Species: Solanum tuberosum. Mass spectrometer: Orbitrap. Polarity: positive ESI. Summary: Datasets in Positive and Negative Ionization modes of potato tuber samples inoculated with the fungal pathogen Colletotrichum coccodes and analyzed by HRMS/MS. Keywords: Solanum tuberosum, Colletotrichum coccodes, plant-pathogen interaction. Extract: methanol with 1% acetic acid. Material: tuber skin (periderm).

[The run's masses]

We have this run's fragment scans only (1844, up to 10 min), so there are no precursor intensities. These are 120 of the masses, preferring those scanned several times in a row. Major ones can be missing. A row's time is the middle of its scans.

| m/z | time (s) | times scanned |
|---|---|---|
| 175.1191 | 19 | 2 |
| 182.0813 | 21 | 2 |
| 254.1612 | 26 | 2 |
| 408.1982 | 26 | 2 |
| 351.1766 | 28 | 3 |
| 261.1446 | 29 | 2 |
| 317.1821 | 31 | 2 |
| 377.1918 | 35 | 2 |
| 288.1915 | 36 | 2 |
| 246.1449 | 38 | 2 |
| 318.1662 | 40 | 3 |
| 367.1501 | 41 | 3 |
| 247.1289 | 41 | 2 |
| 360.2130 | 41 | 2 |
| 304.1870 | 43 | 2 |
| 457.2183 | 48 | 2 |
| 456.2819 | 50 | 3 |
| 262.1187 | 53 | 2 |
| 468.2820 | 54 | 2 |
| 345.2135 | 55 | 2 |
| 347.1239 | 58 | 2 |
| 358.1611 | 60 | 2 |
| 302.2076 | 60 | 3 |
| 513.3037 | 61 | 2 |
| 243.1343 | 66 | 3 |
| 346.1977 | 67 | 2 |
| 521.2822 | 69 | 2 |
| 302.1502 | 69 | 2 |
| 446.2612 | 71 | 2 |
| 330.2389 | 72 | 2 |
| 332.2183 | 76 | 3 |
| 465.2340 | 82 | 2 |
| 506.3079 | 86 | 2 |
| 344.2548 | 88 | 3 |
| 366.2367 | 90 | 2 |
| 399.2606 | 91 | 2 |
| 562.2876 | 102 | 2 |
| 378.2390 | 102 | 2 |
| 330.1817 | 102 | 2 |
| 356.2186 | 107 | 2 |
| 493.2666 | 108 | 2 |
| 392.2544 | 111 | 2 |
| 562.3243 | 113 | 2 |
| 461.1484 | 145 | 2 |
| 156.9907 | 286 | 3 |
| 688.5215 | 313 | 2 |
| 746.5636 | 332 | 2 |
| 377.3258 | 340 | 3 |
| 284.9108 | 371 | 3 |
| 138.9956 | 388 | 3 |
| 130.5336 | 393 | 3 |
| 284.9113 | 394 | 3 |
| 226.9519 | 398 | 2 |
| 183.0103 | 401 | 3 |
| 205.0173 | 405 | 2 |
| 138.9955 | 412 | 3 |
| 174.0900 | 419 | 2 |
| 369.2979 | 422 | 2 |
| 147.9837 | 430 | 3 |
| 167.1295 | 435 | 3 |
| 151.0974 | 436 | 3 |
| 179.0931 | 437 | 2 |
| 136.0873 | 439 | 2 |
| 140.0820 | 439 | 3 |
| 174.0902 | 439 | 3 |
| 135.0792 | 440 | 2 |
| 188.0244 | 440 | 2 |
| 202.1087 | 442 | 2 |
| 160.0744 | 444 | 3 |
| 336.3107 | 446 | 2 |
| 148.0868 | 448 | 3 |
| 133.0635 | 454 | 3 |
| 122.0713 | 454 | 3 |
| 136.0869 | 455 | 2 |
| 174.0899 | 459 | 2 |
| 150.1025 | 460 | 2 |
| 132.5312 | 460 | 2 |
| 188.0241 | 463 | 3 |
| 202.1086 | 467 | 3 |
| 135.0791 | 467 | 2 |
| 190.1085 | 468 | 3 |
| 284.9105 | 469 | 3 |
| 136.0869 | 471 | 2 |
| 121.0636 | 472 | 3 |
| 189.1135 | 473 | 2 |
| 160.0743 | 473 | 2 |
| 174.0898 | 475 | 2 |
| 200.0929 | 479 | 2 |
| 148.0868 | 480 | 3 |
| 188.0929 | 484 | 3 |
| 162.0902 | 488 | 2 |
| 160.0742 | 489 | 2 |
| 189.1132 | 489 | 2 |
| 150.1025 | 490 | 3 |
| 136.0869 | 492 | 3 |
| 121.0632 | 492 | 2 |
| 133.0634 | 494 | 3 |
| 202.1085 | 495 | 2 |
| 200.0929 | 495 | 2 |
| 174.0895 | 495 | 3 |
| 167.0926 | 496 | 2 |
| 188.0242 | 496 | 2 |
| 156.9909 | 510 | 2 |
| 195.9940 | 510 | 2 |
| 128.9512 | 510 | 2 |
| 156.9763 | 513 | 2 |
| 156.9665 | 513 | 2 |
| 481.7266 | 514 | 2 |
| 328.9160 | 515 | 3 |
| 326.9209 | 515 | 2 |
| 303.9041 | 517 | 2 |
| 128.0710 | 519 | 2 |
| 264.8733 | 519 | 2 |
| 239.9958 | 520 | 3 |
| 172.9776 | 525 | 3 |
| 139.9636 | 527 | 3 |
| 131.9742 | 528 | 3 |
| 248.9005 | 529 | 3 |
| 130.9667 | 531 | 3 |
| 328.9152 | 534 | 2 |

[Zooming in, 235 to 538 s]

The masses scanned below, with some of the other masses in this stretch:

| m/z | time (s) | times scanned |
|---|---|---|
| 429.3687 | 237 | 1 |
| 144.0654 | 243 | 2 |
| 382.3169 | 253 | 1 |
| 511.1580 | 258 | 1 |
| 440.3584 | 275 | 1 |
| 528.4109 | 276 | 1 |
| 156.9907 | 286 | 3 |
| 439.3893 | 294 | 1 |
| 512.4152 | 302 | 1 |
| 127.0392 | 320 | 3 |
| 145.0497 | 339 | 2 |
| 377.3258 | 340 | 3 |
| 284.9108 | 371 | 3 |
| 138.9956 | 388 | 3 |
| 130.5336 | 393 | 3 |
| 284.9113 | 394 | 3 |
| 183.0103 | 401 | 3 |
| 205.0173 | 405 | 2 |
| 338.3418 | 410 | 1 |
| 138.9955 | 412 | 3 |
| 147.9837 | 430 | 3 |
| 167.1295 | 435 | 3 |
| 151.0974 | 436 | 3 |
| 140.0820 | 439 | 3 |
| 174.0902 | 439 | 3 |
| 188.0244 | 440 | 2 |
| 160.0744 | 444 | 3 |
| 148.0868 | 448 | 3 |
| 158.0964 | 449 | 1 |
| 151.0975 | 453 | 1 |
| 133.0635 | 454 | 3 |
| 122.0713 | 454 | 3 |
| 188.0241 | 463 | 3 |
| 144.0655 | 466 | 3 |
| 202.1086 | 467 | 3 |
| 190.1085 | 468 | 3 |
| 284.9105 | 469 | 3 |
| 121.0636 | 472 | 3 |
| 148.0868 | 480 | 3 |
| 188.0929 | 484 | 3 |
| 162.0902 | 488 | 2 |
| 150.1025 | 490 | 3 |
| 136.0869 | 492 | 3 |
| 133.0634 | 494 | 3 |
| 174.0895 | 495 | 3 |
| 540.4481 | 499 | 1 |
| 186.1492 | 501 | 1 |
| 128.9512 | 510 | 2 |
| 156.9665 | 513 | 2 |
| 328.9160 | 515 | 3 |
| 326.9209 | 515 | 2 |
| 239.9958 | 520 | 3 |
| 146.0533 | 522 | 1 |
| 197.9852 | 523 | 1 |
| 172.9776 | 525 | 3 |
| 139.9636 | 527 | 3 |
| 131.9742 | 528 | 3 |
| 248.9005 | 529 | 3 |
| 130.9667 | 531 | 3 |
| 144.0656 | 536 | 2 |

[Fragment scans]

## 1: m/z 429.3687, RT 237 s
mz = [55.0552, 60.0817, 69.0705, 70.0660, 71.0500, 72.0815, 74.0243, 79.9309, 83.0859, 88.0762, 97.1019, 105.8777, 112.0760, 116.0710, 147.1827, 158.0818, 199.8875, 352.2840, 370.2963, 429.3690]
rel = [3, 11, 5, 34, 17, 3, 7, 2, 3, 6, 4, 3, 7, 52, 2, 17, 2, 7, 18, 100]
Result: Best ion formula, uncertain: C24H49N2O4+. Class: Carboxylic acids and derivatives.
Fragment ions: 429.3690 precursor; 370.2963 C21H40NO4+ loss of C3H9N; 352.2840 C21H38NO3+; 158.0818 C7H12NO3+; 116.0710 C5H10NO2+; 112.0760 C6H10NO+; 97.1019 C7H13+; 88.0762 C4H10NO+; 83.0859 C6H11+; 74.0243 C2H4NO2+; 72.0815 C4H10N+; 71.0500 C4H7O+; 70.0660 C4H8N+; 69.0705 C5H9+; 60.0817 C3H10N+; 55.0552 C4H7+

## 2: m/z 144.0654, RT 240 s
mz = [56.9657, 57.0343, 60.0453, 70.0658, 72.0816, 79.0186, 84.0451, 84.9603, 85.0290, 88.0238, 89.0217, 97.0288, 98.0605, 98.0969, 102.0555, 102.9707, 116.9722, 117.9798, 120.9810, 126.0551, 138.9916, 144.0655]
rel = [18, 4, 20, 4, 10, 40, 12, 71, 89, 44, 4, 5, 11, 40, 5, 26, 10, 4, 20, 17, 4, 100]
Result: Best ion formula, uncertain: C6H10NO3+. Another ion of the same compound would help confirm this.

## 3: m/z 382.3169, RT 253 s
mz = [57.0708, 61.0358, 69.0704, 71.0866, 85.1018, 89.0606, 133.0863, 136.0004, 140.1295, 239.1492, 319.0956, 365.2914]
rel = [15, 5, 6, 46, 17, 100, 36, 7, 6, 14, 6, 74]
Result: Tentatively 3,6,9,12,15-Pentaoxatetracosan-1-ol, CCCCCCCCCOCCOCCOCCOCCOCCO or a related isomer (C19H40O6, [M+NH4]+). Class: Organooxygen compounds.
Ranked candidates for C19H40O6 [M+NH4]+: 3,6,9,12,15-Pentaoxatetracosan-1-ol, CCCCCCCCCOCCOCCOCCOCCOCCO, p=0.31; CC(C)CCCCCCOCCOCCOCCOCCOCCO, p=0.06; CCC(C)CCCCCOCCOCCOCCOCCOCCO, p=0.05; something else, p=0.58
Fragment ions: 365.2914 C19H41O6+ loss of NH3; 239.1492 C10H23O6+ loss of C9H21N; 133.0863 C6H13O3+; 89.0606 C4H9O2+; 85.1018 C6H13+; 71.0866 C5H11+; 69.0704 C5H9+; 57.0708 C4H9+

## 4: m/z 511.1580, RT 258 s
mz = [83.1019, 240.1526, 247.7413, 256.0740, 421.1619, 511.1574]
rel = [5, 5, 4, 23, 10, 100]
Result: Best ion formula, uncertain: C25H28NaO10+.
Fragment ions: 511.1574 precursor; 421.1619 C23H26NaO6+ loss of C2H2O4; 256.0740 C15H12O4+•

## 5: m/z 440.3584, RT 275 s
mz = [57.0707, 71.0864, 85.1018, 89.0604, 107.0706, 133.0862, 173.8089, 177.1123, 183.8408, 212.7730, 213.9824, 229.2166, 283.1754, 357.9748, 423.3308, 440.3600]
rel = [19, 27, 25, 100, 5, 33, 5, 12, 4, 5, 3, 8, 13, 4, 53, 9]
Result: Tentatively CCCCCCCCCCOCCOCCOCCOCCOCCOCCO or a related isomer (C22H46O7, [M+NH4]+). Class: Organooxygen compounds.
Fragment ions: 440.3600 precursor; 423.3308 C22H47O7+ loss of NH3; 283.1754 C12H27O7+ loss of C10H23N; 229.2166 C14H29O2+; 177.1123 C8H17O4+; 133.0862 C6H13O3+; 107.0706 C4H11O3+; 89.0604 C4H9O2+; 85.1018 C6H13+; 71.0864 C5H11+; 57.0707 C4H9+

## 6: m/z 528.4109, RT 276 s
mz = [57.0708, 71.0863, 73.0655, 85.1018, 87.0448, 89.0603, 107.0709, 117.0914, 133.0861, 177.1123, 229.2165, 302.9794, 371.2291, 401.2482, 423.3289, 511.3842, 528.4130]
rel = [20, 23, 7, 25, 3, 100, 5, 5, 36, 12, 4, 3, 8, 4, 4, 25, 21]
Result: Likely CCCCCCCCCCOCCOCCOCCOCCOCCOCCOCCOCCO or a close isomer (C26H54O9, [M+NH4]+). Class: Organooxygen compounds.
Fragment ions: 528.4130 precursor; 511.3842 C26H55O9+ loss of NH3; 371.2291 C16H35O9+ loss of C10H23N; 229.2165 C14H29O2+; 177.1123 C8H17O4+; 133.0861 C6H13O3+; 117.0914 C6H13O2+; 107.0709 C4H11O3+; 89.0603 C4H9O2+; 85.1018 C6H13+; 73.0655 C4H9O+; 71.0863 C5H11+; 57.0708 C4H9+

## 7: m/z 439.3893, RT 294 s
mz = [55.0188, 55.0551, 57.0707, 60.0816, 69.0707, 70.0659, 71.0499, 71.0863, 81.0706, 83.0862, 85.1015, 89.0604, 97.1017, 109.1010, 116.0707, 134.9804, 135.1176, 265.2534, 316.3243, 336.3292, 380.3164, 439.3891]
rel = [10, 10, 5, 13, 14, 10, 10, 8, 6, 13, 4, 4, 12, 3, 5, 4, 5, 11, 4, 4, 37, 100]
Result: Ion formula C26H51N2O3+; adduct and structure open. This scan alone may not settle the call.
Fragment ions: 439.3891 precursor; 380.3164 C23H42NO3+ loss of C3H9N; 265.2534 C18H33O+ loss of C8H18N2O2; 135.1176 C10H15+; 116.0707 C5H10NO2+; 109.1010 C8H13+; 97.1017 C7H13+; 85.1015 C6H13+; 83.0862 C6H11+; 81.0706 C6H9+; 71.0863 C5H11+; 71.0499 C4H7O+; 70.0659 C4H8N+; 69.0707 C5H9+; 60.0816 C3H10N+; 57.0707 C4H9+; 55.0551 C4H7+; 55.0188 C3H3O+

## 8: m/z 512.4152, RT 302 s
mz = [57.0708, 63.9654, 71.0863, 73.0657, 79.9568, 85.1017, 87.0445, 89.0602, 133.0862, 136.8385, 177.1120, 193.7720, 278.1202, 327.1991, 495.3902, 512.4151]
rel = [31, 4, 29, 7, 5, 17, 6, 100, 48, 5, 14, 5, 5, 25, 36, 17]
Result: Tentatively Dodecylheptaglycol, CCCCCCCCCCCCOCCOCCOCCOCCOCCOCCOCCO or a related isomer (C26H54O8, [M+NH4]+). Class: Organooxygen compounds.
Fragment ions: 512.4151 precursor; 495.3902 C26H55O8+ loss of NH3; 177.1120 C8H17O4+; 133.0862 C6H13O3+; 89.0602 C4H9O2+; 87.0445 C4H7O2+; 85.1017 C6H13+; 73.0657 C4H9O+; 71.0863 C5H11+; 57.0708 C4H9+

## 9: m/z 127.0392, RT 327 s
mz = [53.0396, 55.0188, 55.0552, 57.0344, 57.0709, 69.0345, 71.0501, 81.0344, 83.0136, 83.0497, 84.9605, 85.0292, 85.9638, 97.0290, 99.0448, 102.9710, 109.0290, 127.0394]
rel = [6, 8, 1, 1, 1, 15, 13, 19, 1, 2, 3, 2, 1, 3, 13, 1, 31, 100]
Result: Ion formula C6H7O3+; adduct and structure open. This scan alone may not settle the call.
Fragment ions: 127.0394 precursor; 109.0290 C6H5O2+ loss of H2O; 99.0448 C5H7O2+ loss of CO; 97.0290 C5H5O2+ loss of CH2O; 85.0292 C4H5O2+ loss of C2H2O; 83.0497 C5H7O+ loss of CO2; 81.0344 C5H5O+ loss of CH2O2; 71.0501 C4H7O+ loss of C2O2; 69.0345 C4H5O+ loss of C2H2O2; 57.0344 C3H5O+ loss of C3H2O2; 55.0188 C3H3O+ loss of C3H4O2; 53.0396 C4H5+ loss of C2H2O3

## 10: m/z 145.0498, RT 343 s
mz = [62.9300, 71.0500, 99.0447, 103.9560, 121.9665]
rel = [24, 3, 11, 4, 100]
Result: Ion formula C6H9O4+; adduct and structure open. Some main peaks are unassigned, so the spectrum may be mixed.

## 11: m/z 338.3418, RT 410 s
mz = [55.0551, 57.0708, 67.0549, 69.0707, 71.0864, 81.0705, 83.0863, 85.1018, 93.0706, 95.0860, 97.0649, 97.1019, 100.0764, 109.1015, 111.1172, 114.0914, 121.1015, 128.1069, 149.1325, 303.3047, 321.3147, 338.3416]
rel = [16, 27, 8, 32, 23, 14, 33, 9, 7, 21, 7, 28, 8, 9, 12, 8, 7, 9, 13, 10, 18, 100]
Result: Tentatively the lipid FA 22:1 amide (C22H43NO, [M+H]+).
Fragment ions: 338.3416 precursor; 321.3147 C22H41O+ loss of NH3; 303.3047 C22H39+ loss of H2O + NH3; 149.1325 C11H17+; 128.1069 C7H14NO+; 121.1015 C9H13+; 114.0914 C6H12NO+; 111.1172 C8H15+; 109.1015 C8H13+; 100.0764 C5H10NO+; 97.1019 C7H13+; 97.0649 C6H9O+; 95.0860 C7H11+; 93.0706 C7H9+; 85.1018 C6H13+; 83.0863 C6H11+; 81.0705 C6H9+; 71.0864 C5H11+; 69.0707 C5H9+; 67.0549 C5H7+; 57.0708 C4H9+; 55.0551 C4H7+

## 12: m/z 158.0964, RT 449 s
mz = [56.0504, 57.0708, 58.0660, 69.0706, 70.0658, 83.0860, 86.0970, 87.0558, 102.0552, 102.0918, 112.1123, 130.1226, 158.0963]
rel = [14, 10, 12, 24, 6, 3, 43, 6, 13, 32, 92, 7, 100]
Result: Low-mass fragments fit 70.0658 C4H8N+, 69.0706 C5H9+. No formula scored well. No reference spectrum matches.

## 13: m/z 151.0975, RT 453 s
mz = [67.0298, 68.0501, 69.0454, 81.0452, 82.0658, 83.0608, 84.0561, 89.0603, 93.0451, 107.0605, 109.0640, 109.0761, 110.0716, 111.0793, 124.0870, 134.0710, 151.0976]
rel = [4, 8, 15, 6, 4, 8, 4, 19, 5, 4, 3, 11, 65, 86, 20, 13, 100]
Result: Best ion formula, uncertain: C7H11N4+. This scan alone may not settle the call.
Fragment ions: 151.0976 precursor; 134.0710 C7H8N3+ loss of NH3; 124.0870 C6H10N3+ loss of HCN; 110.0716 C5H8N3+ loss of C2H3N; 109.0761 C6H9N2+ loss of CH2N2; 107.0605 C6H7N2+ loss of CH4N2; 93.0451 C5H5N2+ loss of C2H6N2; 84.0561 C3H6N3+ loss of C4H5N; 83.0608 C4H7N2+ loss of C3H4N2; 82.0658 C5H8N+ loss of C2H3N3; 81.0452 C4H5N2+ loss of C3H6N2; 69.0454 C3H5N2+ loss of C4H6N2; 68.0501 C4H6N+ loss of C3H5N3; 67.0298 C3H3N2+ loss of C4H8N2

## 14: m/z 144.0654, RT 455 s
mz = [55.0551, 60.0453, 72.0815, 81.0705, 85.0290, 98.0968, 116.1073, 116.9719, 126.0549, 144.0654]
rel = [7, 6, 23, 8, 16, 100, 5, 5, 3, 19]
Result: Ion formula C6H10NO3+; adduct and structure open. Some main peaks are unassigned, so the spectrum may be mixed.

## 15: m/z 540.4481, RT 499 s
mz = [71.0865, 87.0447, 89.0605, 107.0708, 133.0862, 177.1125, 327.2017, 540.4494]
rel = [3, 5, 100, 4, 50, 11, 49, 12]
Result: Tentatively CCCCCCCCCCCCCCOCCOCCOCCOCCOCCOCCOCCO or a related isomer (C28H58O8, [M+NH4]+). Class: Organooxygen compounds.
Fragment ions: 540.4494 precursor; 327.2017 C14H31O8+; 107.0708 C4H11O3+; 87.0447 C4H7O2+

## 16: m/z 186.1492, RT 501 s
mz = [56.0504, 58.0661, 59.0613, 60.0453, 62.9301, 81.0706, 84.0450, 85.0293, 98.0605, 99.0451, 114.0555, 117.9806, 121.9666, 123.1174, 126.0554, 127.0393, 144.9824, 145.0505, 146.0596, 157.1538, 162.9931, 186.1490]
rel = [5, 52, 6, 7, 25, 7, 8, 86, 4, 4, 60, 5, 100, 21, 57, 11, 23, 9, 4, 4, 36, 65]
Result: Best ion formula, uncertain: C10H20NO2+. This spectrum alone may not be enough to confirm it.

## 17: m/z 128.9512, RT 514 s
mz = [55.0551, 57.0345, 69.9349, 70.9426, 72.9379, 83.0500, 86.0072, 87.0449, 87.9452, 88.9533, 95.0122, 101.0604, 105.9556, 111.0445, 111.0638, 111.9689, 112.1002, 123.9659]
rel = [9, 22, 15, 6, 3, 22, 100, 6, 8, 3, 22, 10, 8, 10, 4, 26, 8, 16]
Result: No formula scored well. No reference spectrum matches.

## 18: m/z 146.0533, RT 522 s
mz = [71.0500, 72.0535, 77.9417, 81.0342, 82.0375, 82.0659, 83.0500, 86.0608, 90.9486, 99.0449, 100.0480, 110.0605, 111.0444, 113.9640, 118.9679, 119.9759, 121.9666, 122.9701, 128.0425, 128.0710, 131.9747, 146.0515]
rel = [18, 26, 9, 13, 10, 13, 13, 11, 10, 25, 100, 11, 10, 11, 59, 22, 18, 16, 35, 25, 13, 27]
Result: Losses from the precursor: H2O to 128.0425, CH2O2 to 100.0480, CH2O2 + H2O to 82.0375, C2H2O3 to 72.0535. Low-mass fragments fit 86.0608 C4H8NO+, 82.0659 C5H8N+. No formula scored well. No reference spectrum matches.

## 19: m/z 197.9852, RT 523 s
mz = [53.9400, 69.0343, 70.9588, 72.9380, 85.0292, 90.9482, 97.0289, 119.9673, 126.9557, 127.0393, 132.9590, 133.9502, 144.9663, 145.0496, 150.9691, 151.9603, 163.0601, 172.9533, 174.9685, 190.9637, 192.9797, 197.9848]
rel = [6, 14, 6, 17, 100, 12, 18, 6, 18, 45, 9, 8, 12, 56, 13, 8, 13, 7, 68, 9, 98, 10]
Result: Reads as inorganic or metal-containing ion.

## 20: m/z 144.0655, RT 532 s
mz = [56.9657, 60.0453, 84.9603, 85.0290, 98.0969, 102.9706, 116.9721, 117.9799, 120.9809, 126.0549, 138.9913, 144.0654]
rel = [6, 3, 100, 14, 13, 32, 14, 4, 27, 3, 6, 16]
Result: Ion formula C6H10NO3+; adduct and structure open. Another ion of the same compound would help confirm this. Some main peaks are unassigned, so the spectrum may be mixed.

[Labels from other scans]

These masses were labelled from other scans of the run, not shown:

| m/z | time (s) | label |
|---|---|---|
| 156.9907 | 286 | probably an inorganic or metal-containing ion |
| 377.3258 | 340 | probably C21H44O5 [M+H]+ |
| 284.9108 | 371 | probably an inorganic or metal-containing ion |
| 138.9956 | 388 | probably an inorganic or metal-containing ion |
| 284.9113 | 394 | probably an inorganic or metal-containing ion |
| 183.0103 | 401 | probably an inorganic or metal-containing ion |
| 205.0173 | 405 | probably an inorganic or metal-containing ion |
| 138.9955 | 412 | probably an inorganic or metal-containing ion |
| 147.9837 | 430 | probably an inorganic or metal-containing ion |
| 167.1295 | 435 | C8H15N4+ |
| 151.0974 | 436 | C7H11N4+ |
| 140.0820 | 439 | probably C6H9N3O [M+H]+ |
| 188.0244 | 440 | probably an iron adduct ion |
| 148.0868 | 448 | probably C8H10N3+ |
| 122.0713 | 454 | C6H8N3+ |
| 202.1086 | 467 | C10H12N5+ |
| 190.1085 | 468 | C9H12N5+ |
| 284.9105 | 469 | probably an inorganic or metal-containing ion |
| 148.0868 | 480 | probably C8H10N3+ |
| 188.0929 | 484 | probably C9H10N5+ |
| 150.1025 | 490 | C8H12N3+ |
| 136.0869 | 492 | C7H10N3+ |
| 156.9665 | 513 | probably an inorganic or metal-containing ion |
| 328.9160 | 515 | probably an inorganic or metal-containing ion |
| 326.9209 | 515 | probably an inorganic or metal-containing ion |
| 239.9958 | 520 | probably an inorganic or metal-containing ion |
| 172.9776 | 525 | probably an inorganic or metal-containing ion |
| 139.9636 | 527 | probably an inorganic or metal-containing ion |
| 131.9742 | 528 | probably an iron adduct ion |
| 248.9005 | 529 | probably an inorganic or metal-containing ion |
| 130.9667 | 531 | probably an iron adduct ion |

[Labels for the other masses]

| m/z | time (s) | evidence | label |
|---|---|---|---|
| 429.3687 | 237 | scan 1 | tentatively C24H49N2O4+ |
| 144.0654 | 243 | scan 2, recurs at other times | tentatively C6H10NO3+ (perhaps background, or a peak's tail) |
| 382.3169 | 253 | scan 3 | tentatively 3,6,9,12,15-Pentaoxatetracosan-1-ol or an isomer, C19H40O6 [M+NH4]+, usually a lab contaminant |
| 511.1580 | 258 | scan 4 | tentatively C25H28NaO10+ |
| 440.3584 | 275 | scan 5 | tentatively CCCCCCCCCCOCCOCCOCCOCCOCCOCCO or an isomer, C22H46O7 [M+NH4]+, usually a lab contaminant |
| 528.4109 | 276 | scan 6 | likely CCCCCCCCCCOCCOCCOCCOCCOCCOCCOCCOCCO or an isomer, C26H54O9 [M+NH4]+, usually a lab contaminant |
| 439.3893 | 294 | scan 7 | probably C26H51N2O3+ |
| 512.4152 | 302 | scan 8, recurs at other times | tentatively Dodecylheptaglycol or an isomer, C26H54O8 [M+NH4]+, usually a lab contaminant (perhaps background, or a peak's tail) |
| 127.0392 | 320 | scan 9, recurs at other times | probably C6H7O3+ (perhaps background, or a peak's tail) |
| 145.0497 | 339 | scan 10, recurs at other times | probably C6H9O4+ (the spectrum may be mixed) (perhaps background, or a peak's tail) |
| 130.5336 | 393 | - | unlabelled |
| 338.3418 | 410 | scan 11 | tentatively FA 22:1 amide, C22H43NO [M+H]+, usually a lab contaminant |
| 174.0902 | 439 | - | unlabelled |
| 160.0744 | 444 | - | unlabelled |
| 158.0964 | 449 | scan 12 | unlabelled |
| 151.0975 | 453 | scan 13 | tentatively C7H11N4+ |
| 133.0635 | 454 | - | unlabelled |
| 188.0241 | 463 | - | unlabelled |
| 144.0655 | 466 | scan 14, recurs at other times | probably C6H10NO3+ (the spectrum may be mixed) (perhaps background, or a peak's tail) |
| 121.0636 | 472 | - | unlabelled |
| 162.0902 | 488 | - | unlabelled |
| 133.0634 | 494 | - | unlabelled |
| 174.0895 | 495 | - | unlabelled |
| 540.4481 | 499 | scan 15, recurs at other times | tentatively CCCCCCCCCCCCCCOCCOCCOCCOCCOCCOCCOCCO or an isomer, C28H58O8 [M+NH4]+, usually a lab contaminant (perhaps background, or a peak's tail) |
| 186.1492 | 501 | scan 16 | tentatively C10H20NO2+ |
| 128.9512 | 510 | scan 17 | unlabelled |
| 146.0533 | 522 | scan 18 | unlabelled |
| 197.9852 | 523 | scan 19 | probably an inorganic or metal-containing ion |
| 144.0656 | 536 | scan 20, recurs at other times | probably C6H10NO3+ (the spectrum may be mixed) (perhaps background, or a peak's tail) |